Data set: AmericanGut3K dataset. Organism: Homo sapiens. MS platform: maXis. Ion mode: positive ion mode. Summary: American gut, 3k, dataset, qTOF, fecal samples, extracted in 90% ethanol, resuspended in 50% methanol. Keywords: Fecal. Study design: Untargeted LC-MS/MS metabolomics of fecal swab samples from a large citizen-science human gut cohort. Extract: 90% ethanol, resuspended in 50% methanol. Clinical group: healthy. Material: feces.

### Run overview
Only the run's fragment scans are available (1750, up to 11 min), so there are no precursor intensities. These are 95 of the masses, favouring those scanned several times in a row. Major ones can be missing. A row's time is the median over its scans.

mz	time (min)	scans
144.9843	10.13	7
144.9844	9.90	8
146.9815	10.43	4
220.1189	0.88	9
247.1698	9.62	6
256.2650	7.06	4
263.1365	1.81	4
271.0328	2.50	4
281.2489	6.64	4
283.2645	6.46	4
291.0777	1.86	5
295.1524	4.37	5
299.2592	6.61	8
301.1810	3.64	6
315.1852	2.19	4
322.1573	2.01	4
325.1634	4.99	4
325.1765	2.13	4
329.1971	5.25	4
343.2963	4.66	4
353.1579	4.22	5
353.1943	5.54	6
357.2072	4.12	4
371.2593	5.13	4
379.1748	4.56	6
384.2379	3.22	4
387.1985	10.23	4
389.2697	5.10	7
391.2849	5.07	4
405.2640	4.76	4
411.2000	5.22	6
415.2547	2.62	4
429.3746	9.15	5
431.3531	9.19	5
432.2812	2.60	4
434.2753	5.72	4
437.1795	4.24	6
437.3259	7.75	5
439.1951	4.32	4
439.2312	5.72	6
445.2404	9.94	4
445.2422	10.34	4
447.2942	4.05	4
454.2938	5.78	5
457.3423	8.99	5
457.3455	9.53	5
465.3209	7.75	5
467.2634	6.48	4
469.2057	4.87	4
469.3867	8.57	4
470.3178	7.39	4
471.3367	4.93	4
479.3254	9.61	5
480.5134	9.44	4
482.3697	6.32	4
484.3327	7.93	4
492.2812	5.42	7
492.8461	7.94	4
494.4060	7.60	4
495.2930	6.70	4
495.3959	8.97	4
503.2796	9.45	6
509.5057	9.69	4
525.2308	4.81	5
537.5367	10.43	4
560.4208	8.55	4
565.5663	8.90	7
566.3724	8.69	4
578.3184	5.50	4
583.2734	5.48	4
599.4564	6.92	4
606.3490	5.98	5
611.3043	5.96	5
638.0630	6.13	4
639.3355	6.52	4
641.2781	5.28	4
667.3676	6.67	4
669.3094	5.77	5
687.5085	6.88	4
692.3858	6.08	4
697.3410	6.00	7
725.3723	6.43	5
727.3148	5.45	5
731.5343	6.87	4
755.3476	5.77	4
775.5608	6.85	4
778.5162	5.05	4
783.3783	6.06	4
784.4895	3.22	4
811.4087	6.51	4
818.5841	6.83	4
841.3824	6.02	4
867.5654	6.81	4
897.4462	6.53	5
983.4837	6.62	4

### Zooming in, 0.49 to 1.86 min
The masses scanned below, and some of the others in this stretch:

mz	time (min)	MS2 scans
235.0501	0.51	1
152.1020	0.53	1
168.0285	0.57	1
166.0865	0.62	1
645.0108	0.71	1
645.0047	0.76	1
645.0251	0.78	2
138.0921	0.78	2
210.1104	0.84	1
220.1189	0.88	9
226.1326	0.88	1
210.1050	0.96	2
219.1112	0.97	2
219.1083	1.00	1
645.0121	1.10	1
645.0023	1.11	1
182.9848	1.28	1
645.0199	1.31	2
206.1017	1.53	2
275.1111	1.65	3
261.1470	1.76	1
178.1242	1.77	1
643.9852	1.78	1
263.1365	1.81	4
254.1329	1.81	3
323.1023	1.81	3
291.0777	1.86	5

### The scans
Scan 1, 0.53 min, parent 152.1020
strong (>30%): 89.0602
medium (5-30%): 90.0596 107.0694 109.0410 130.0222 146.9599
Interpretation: Small ions: 107.0694 C4H11O3+.

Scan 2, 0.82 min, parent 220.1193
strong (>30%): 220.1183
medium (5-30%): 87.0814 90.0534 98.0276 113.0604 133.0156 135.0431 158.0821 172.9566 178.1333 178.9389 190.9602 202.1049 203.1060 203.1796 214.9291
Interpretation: Best ion formula, uncertain: C9H18NO5+. A better scan would help confirm this.

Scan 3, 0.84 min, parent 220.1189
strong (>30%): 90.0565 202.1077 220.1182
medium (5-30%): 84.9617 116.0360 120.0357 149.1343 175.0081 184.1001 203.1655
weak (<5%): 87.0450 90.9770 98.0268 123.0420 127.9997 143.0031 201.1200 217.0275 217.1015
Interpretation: The ion is C9H18NO5+. A better scan would help confirm this.

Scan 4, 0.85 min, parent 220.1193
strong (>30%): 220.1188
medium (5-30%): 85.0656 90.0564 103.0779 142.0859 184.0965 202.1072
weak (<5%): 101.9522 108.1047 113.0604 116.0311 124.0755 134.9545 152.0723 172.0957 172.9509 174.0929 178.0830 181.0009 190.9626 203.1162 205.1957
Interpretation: The ion is C9H18NO5+. A better scan would help confirm this.

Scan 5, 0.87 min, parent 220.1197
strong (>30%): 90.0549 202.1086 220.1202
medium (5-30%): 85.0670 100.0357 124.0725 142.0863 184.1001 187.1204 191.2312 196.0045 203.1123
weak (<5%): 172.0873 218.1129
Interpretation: Best ion formula, uncertain: C10H14N5O+. A better scan would help confirm this.

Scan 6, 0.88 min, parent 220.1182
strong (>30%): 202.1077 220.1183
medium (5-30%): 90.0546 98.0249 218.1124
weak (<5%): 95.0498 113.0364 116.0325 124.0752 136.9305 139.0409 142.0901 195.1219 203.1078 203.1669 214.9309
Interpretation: [M+H]+ of C9H17NO5; a weak lead is pantothenic acid, CC(C)(CO)C(O)C(=O)NCCC(=O)O or something close to it. Estimated probability 0.65.
Possible structures for C9H17NO5 [M+H]+ (probability): pantothenic acid, CC(C)(CO)C(O)C(=O)NCCC(=O)O (0.43) | 2-[(2,4-dihydroxy-3,3-dimethylbutanoyl)amino]propanoic acid, CC(NC(=O)C(O)C(C)(C)CO)C(=O)O (0.03) | something else (0.54)
Assigned peaks: 90.0546: C3H8NO2+ (loss of C6H10O3) | 95.0498: C6H7O+ | 124.0752: C7H10NO+ | 202.1077: C9H16NO4+ (loss of H2O) | 220.1183: precursor

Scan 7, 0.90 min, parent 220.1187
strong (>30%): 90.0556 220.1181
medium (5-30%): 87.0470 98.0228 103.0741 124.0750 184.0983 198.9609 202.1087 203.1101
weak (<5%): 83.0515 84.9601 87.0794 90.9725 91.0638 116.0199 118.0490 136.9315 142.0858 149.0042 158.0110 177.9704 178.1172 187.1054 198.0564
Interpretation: The ion is C9H18NO5+. A better scan would help confirm this.

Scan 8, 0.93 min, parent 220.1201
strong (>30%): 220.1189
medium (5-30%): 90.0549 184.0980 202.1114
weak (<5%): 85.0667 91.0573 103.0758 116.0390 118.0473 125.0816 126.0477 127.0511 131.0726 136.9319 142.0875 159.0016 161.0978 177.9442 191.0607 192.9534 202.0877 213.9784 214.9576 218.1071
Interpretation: Best ion formula, uncertain: C10H14N5O+. A better scan would help confirm this.

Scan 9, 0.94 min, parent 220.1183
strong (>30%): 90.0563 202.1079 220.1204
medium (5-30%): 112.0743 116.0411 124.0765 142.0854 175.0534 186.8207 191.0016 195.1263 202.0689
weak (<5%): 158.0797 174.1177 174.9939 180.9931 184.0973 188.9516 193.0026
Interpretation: Losses from the precursor: H2O to 202.1079, 2 H2O to 184.0973.

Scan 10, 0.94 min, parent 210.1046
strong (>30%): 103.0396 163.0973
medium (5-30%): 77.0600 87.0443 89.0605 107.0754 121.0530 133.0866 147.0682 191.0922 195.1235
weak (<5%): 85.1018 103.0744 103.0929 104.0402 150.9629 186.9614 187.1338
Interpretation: Not annotated.

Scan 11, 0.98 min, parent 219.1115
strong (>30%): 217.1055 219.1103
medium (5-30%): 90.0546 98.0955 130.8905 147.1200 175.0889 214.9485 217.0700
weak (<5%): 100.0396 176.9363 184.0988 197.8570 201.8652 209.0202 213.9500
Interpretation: Best ion formula, uncertain: C12H15N2O2+. A better scan would help confirm this.

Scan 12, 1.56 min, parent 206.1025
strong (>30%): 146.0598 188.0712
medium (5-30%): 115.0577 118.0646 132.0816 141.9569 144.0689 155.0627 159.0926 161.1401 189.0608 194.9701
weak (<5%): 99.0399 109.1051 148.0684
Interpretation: Unassigned.

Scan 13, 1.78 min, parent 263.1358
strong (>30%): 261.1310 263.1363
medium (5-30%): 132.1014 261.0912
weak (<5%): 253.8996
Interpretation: Best ion formula, uncertain: C12H20N2NaO3+. Another ion of the same compound would help confirm this.

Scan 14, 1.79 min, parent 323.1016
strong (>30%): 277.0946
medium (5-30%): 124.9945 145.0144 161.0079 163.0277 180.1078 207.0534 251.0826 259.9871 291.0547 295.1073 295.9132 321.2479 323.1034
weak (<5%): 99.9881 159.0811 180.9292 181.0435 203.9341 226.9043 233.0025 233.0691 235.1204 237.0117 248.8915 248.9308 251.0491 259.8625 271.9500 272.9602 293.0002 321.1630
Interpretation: Best ion formula, uncertain: C18H15N2O4+. A better scan would help confirm this.

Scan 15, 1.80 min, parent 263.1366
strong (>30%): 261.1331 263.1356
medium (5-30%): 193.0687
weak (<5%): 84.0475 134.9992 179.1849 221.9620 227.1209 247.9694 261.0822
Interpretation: Best ion formula, uncertain: C12H20N2NaO3+. Another ion of the same compound would help confirm this.

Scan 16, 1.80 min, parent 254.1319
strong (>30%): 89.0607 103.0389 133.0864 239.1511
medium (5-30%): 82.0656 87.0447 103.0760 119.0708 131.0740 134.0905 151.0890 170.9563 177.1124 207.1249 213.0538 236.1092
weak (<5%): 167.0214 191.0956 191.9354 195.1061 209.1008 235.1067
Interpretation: Small ions: 82.0656 C5H8N+.

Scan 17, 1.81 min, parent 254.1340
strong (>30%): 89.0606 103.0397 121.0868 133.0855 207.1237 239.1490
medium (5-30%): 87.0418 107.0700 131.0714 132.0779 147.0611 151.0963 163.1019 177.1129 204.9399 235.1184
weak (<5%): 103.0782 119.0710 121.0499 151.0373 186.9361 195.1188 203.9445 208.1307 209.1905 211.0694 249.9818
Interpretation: Small ions: 107.0700 C4H11O3+, 103.0397 C4H7O3+.

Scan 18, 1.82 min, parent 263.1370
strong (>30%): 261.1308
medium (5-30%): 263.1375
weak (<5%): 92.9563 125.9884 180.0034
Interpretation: Best ion formula, uncertain: C12H20N2NaO3+. Another ion of the same compound would help confirm this.

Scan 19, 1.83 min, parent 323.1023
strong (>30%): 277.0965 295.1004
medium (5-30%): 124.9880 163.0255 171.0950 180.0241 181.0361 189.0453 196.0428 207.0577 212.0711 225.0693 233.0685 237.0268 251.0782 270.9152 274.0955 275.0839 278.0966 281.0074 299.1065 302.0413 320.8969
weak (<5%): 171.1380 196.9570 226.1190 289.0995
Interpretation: C18H15N2O4+; most likely C18H14N2O4 as [M+H]+. No structure assigned. A better scan would help confirm this. Estimated probability 0.75.
Assigned peaks: 163.0255: C8H5NO3+• | 181.0361: C8H7NO4+• | 212.0711: C13H10NO2+ (loss of C5H5NO2) | 233.0685: C12H11NO4+• | 277.0965: C17H13N2O2+ (loss of CH2O2)

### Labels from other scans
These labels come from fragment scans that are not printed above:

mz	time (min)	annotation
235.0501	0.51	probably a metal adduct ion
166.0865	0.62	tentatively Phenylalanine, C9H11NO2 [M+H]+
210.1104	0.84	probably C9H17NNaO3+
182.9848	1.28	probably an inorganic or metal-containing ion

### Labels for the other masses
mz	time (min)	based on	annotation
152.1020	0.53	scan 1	no label
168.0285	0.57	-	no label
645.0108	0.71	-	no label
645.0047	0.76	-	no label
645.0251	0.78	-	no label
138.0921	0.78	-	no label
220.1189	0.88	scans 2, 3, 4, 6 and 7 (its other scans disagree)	tentatively pantothenic acid or an isomer, C9H17NO5 [M+H]+
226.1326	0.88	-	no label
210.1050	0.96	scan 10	no label
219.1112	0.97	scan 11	tentatively C12H15N2O2+
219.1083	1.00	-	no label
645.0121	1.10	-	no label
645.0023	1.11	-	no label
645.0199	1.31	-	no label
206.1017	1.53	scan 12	no label
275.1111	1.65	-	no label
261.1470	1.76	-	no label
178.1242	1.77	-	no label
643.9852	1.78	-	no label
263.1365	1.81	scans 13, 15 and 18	tentatively C12H20N2NaO3+
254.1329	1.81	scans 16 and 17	no label
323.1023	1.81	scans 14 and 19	probably C18H14N2O4 [M+H]+
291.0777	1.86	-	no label